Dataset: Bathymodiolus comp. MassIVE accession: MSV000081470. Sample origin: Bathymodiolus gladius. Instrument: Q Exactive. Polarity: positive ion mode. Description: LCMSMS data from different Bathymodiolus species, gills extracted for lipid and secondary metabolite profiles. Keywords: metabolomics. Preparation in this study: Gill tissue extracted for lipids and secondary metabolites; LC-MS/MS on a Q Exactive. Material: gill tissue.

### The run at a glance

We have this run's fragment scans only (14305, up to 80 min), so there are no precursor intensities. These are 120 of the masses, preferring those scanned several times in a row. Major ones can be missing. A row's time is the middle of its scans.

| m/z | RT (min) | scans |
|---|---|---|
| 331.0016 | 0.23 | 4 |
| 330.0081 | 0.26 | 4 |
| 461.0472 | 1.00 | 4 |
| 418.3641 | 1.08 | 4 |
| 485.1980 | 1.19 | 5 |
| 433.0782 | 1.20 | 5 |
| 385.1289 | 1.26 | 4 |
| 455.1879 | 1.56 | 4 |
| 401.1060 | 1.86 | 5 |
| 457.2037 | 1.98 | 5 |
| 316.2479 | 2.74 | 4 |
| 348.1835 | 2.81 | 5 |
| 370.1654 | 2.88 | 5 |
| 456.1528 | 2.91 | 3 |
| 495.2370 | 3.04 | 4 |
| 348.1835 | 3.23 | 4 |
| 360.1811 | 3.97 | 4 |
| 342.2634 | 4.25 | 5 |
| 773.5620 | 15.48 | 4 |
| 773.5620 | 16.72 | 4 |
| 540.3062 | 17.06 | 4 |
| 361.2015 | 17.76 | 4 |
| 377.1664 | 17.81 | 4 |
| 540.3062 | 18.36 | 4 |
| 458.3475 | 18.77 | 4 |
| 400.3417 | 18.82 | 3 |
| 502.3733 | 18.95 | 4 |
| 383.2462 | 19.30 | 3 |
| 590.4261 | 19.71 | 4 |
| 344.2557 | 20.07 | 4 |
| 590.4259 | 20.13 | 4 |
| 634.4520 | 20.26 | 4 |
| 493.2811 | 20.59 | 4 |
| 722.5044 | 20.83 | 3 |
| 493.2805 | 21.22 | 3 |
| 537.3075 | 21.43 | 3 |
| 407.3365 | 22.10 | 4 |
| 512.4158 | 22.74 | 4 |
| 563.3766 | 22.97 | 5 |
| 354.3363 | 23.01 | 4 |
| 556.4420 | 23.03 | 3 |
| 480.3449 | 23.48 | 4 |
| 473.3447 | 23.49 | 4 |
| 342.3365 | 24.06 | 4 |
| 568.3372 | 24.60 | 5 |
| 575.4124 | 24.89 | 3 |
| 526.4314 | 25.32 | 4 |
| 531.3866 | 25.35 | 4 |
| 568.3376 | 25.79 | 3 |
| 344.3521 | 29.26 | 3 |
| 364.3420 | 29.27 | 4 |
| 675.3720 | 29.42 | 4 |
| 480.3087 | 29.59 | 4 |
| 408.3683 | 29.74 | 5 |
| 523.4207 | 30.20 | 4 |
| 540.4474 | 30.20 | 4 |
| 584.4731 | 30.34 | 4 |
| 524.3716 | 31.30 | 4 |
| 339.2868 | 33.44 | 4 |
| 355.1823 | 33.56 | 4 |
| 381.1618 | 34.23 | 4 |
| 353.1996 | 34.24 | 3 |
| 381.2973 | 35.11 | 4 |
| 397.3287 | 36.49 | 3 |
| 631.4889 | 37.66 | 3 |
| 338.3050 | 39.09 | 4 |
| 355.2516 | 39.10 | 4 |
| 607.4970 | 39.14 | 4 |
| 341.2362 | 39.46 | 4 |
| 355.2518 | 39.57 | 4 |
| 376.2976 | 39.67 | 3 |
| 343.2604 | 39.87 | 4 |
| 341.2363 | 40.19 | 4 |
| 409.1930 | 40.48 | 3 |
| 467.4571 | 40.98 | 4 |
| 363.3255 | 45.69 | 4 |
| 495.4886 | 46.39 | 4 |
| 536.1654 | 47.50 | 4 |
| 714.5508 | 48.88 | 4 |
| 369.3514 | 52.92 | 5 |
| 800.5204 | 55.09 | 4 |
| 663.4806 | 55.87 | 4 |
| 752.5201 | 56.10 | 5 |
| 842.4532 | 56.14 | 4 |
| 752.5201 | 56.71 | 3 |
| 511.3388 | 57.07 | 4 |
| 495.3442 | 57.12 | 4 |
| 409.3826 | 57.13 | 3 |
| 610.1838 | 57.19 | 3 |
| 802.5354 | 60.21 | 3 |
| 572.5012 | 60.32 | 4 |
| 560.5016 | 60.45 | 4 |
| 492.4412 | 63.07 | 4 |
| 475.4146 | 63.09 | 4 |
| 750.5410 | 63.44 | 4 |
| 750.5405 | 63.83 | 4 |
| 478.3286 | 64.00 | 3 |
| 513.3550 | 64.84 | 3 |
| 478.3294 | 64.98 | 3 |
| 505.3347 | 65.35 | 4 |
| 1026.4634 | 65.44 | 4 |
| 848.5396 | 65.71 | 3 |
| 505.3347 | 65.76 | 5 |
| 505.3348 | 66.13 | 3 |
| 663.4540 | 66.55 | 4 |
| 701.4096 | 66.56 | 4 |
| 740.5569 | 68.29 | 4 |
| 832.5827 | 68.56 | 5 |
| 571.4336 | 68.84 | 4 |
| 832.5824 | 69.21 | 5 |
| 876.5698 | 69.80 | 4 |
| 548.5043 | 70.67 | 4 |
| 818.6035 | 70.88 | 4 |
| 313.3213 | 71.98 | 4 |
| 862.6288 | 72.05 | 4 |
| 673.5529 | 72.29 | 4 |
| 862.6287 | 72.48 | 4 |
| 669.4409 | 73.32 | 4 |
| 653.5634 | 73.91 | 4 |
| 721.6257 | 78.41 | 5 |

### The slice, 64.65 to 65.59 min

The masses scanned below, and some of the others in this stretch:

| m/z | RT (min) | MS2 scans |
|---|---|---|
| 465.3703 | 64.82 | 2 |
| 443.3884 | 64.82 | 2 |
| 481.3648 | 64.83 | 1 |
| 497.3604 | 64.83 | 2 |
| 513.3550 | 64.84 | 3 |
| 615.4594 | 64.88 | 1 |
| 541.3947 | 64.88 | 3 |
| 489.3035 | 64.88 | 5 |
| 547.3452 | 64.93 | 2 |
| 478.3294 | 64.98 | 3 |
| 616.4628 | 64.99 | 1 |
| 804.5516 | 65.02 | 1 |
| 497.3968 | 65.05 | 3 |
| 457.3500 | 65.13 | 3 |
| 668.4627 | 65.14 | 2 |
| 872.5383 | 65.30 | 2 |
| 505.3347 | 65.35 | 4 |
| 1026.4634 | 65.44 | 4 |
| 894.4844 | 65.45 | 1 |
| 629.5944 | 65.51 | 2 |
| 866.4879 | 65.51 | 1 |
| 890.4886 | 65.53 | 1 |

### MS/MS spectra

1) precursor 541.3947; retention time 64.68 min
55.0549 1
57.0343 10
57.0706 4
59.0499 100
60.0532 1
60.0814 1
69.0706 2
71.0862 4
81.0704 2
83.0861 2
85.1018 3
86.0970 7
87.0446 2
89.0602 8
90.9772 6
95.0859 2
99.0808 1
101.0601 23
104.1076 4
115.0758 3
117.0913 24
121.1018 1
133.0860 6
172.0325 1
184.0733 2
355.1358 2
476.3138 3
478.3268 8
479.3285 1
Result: [M+H]+ of C27H56O10, probably PPG (9), CC(O)COC(C)COC(C)COC(C)COC(C)COC(C)COC(C)COC(C)COC(C)CO.
Assigned peaks: 57.0343 C3H5O+; 59.0499 C3H7O+; 71.0862 C5H11+; 89.0602 C4H9O2+; 101.0601 C5H9O2+; 117.0913 C6H13O2+; 133.0860 C6H13O3+
Ranked candidates for C27H56O10 [M+H]+: 0.71 PPG (9), CC(O)COC(C)COC(C)COC(C)COC(C)COC(C)COC(C)COC(C)COC(C)CO; 0.29 other

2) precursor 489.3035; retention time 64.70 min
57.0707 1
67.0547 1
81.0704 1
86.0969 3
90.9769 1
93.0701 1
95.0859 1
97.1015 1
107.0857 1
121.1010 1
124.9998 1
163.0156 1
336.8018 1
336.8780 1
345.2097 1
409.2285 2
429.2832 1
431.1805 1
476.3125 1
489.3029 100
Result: Precursor loses C2H4O2 to 429.2832. Fragments with one fitting formula: 107.0857 C8H11+, 97.1015 C7H13+, 95.0859 C7H11+, 93.0701 C7H9+, 86.0969 C5H12N+, 81.0704 C6H9+, 67.0547 C5H7+. Commonly read as 86.0969 (leucine or isoleucine immonium), though other structures fit.

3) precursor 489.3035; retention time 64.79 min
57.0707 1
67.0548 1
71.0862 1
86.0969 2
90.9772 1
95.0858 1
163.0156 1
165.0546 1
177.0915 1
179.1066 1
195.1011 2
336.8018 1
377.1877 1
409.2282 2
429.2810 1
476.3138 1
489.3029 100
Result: Fragments with one fitting formula: 95.0858 C7H11+, 86.0969 C5H12N+, 71.0862 C5H11+, 67.0548 C5H7+. Commonly read as 86.0969 (leucine or isoleucine immonium), though other structures fit.

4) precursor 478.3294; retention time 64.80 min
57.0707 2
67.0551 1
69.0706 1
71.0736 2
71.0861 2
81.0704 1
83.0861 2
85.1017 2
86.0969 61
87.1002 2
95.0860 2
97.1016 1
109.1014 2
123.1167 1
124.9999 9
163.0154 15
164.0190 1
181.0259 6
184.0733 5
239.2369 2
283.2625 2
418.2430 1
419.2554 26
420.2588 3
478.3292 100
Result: A weak lead: LPC 16:0, C24H50NO7P, [M+H-H2O]+.
Assigned peaks: 86.0969 C5H12N+; 124.9999 C2H6O4P+; 163.0154 C5H8O4P+; 181.0259 C5H10O5P+; 184.0733 C5H15NO4P+; 478.3292 precursor

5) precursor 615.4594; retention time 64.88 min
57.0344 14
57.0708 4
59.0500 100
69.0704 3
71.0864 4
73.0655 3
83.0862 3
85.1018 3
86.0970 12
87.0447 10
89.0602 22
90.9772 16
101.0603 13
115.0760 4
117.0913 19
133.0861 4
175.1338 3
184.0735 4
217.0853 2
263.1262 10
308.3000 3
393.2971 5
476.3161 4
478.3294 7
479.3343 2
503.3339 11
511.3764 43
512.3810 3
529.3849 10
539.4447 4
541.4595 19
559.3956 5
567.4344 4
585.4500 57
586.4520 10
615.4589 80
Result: Precursor loses CH2O to 585.4500. Fragments with one fitting formula: 117.0913 C6H13O2+, 101.0603 C5H9O2+, 89.0602 C4H9O2+, 87.0447 C4H7O2+, 86.0970 C5H12N+. Commonly read as 89.0602 (polyethylene glycol unit), though other structures fit.

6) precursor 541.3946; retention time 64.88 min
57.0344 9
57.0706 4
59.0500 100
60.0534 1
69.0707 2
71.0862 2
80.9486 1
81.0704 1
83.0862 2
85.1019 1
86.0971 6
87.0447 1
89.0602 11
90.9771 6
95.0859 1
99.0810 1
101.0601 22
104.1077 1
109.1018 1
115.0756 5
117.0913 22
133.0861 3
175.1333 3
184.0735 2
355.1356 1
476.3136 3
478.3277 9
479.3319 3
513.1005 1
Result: [M+H]+ of C27H56O10, probably PPG (9), CC(O)COC(C)COC(C)COC(C)COC(C)COC(C)COC(C)COC(C)COC(C)CO. Class: Organooxygen compounds.
Assigned peaks: 57.0344 C3H5O+; 59.0500 C3H7O+; 89.0602 C4H9O2+; 101.0601 C5H9O2+; 115.0756 C6H11O2+; 117.0913 C6H13O2+
Ranked candidates for C27H56O10 [M+H]+: 0.71 PPG (9), CC(O)COC(C)COC(C)COC(C)COC(C)COC(C)COC(C)COC(C)COC(C)CO; 0.29 other

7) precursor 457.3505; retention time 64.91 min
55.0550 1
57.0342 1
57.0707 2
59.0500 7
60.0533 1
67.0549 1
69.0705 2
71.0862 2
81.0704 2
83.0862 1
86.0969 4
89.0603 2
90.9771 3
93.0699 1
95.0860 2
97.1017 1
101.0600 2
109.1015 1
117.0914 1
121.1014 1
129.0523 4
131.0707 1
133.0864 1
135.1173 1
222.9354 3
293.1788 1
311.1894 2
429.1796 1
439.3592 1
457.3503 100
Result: Fragments with one fitting formula: 135.1173 C10H15+, 133.0864 C6H13O3+, 131.0707 C6H11O3+, 121.1014 C9H13+, 117.0914 C6H13O2+, 109.1015 C8H13+, 101.0600 C5H9O2+, 97.1017 C7H13+, 95.0860 C7H11+, 93.0699 C7H9+, 89.0603 C4H9O2+, 86.0969 C5H12N+, 83.0862 C6H11+, 81.0704 C6H9+, 71.0862 C5H11+, 69.0705 C5H9+, 67.0549 C5H7+. Commonly read as 89.0603 (polyethylene glycol unit), 86.0969 (leucine or isoleucine immonium), though other structures fit.

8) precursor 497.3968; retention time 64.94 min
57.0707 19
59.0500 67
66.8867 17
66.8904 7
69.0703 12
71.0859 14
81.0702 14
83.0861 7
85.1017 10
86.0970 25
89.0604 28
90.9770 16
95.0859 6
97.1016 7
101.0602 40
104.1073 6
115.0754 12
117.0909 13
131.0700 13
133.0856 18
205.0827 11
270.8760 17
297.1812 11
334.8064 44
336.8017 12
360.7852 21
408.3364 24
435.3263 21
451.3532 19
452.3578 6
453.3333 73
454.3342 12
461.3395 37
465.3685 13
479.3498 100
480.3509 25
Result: Fragments with one fitting formula: 117.0909 C6H13O2+, 115.0754 C6H11O2+, 104.1073 C5H14NO+, 101.0602 C5H9O2+, 97.1016 C7H13+, 95.0859 C7H11+, 89.0604 C4H9O2+, 86.0970 C5H12N+, 85.1017 C6H13+, 83.0861 C6H11+, 81.0702 C6H9+, 71.0859 C5H11+, 69.0703 C5H9+. Commonly read as 89.0604 (polyethylene glycol unit), 86.0970 (leucine or isoleucine immonium), though other structures fit.

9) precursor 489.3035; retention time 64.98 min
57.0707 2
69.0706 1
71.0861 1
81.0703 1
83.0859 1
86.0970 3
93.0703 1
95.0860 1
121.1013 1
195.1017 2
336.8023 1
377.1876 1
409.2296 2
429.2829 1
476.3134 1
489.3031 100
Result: Precursor loses C2H4O2 to 429.2829. Fragments with one fitting formula: 121.1013 C9H13+, 95.0860 C7H11+, 93.0703 C7H9+, 86.0970 C5H12N+, 83.0859 C6H11+, 81.0703 C6H9+, 71.0861 C5H11+, 69.0706 C5H9+. Commonly read as 86.0970 (leucine or isoleucine immonium), though other structures fit.

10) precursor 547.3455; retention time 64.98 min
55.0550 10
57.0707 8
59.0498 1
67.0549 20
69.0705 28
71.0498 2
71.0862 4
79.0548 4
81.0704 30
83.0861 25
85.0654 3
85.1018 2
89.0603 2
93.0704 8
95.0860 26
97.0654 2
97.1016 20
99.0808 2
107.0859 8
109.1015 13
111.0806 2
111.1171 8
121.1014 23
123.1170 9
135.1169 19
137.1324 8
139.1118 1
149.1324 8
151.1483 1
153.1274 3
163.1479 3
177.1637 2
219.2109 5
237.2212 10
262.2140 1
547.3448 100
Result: Fragments with one fitting formula: 135.1169 C10H15+, 123.1170 C9H15+, 121.1014 C9H13+, 111.1171 C8H15+, 111.0806 C7H11O+, 109.1015 C8H13+, 107.0859 C8H11+, 99.0808 C6H11O+, 97.1016 C7H13+, 97.0654 C6H9O+, 95.0860 C7H11+, 93.0704 C7H9+, 89.0603 C4H9O2+, 85.1018 C6H13+, 85.0654 C5H9O+, 83.0861 C6H11+, 81.0704 C6H9+, 79.0548 C6H7+, 71.0862 C5H11+, 71.0498 C4H7O+, 69.0705 C5H9+, 67.0549 C5H7+.

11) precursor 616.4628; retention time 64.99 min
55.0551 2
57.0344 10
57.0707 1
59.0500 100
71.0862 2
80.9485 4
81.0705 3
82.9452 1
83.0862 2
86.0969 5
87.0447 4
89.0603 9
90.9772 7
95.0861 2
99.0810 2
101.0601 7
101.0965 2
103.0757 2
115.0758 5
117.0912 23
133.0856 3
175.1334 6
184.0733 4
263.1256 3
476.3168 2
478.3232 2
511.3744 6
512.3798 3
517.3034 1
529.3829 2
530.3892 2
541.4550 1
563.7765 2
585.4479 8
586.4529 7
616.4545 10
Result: [M+NH4]+ of C30H62O11, probably PPG (10), CC(O)COC(C)COC(C)COC(C)COC(C)COC(C)COC(C)COC(C)COC(C)COC(C)CO.
Assigned peaks: 57.0344 C3H5O+; 59.0500 C3H7O+; 89.0603 C4H9O2+; 101.0601 C5H9O2+; 115.0758 C6H11O2+; 117.0912 C6H13O2+; 175.1334 C9H19O3+
Ranked candidates for C30H62O11 [M+NH4]+: 0.83 PPG (10), CC(O)COC(C)COC(C)COC(C)COC(C)COC(C)COC(C)COC(C)COC(C)COC(C)CO; 0.17 other

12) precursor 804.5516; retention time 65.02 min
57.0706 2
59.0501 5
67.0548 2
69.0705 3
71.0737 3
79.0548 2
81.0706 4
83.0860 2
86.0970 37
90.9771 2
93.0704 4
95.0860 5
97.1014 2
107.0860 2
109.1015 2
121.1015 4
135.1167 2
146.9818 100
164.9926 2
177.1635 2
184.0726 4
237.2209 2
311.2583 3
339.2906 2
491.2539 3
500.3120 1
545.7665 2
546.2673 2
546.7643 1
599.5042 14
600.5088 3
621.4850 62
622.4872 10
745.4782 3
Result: A weak lead: PC 36:4, C44H80NO8P, [M+Na]+.
Assigned peaks: 59.0501 C3H7O+; 81.0706 C6H9+; 86.0970 C5H12N+; 93.0704 C7H9+; 95.0860 C7H11+; 121.1015 C9H13+; 146.9818 C2H5NaO4P+

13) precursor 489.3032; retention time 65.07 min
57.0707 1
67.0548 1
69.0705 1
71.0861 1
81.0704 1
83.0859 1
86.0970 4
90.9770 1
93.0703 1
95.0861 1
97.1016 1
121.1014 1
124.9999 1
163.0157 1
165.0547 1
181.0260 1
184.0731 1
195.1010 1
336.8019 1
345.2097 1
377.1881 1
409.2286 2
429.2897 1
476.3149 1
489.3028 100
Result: Fragments with one fitting formula: 121.1014 C9H13+, 97.1016 C7H13+, 95.0861 C7H11+, 93.0703 C7H9+, 86.0970 C5H12N+, 83.0859 C6H11+, 81.0704 C6H9+, 71.0861 C5H11+, 69.0705 C5H9+, 67.0548 C5H7+.

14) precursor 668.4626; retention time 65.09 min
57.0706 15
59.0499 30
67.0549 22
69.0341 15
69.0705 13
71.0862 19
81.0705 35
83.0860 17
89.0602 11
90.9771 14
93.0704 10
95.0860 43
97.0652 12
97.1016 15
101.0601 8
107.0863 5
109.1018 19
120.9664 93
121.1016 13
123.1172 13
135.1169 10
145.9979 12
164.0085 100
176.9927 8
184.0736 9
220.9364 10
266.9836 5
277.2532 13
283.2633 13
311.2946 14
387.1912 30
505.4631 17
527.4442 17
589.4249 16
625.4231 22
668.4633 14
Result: Composition C35H68NNaO7P+; not identified further.
Assigned peaks: 57.0706 C4H9+; 59.0499 C3H7O+; 67.0549 C5H7+; 69.0341 C4H5O+; 69.0705 C5H9+; 71.0862 C5H11+; 81.0705 C6H9+; 83.0860 C6H11+; 93.0704 C7H9+; 95.0860 C7H11+; 97.0652 C6H9O+; 97.1016 C7H13+; 101.0601 C5H9O2+; 107.0863 C8H11+; 109.1018 C8H13+; 121.1016 C9H13+; 123.1172 C9H15+; 135.1169 C10H15+; 145.9979 C2H6NNaO3P+; 164.0085 C2H8NNaO4P+; 176.9927 C3H7NaO5P+; 277.2532 C19H33O+; 283.2633 C18H35O2+; 311.2946 C20H39O2+; 387.1912 C17H33NaO6P+; 505.4631 C33H61O3+; 527.4442 C33H60NaO3+; 589.4249 C32H62O7P+ (C3H6NNa lost); 625.4231 C33H63NaO7P+ (C2H5N lost); 668.4633 precursor

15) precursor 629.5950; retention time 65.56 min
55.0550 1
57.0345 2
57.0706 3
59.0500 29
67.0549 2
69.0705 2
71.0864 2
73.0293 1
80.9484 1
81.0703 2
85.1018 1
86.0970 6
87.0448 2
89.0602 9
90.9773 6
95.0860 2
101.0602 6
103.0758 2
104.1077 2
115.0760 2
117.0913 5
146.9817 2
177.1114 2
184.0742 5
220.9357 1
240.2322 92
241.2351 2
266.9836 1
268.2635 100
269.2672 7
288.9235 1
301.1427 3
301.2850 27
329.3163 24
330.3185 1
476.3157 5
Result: Fragments with one fitting formula: 101.0602 C5H9O2+, 89.0602 C4H9O2+, 86.0970 C5H12N+.

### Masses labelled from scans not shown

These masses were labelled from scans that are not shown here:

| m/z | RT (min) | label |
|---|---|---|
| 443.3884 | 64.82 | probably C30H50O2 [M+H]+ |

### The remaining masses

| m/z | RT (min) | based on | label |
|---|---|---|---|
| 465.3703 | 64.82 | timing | probably [M+Na]+ of the molecule that gives 443.3884 (C30H50O2) |
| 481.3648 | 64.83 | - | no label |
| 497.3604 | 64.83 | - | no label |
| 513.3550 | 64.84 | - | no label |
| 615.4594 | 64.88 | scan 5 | no label |
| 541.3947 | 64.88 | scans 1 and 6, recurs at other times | likely PPG (9), C27H56O10 [M+H]+, usually a lab contaminant (perhaps background, or a peak's tail) |
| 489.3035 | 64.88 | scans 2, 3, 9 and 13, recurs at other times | no label (perhaps background, or a peak's tail) |
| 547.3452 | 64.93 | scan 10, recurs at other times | no label (perhaps background, or a peak's tail) |
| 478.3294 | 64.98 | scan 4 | tentatively LPC 16:0, C24H50NO7P [M+H-H2O]+ |
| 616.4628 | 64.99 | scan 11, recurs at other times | likely PPG (10), C30H62O11 [M+NH4]+, usually a lab contaminant (perhaps background, or a peak's tail) |
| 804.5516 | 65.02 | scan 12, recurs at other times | tentatively PC 36:4, C44H80NO8P [M+Na]+ (perhaps background, or a peak's tail) |
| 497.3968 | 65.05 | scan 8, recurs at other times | no label (perhaps background, or a peak's tail) |
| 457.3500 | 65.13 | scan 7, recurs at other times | no label (perhaps background, or a peak's tail) |
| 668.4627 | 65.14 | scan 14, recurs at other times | C35H68NNaO7P+ (perhaps background, or a peak's tail) |
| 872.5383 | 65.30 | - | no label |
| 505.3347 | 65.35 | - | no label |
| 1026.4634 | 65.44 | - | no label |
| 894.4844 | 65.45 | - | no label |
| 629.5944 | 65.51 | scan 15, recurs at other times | no label (perhaps background, or a peak's tail) |
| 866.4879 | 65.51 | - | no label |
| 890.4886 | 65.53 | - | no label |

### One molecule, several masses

- At 64.82 min, 2 masses probably come from one molecule, C30H50O2: 443.3884 [M+H]+ and 465.3703 [M+Na]+.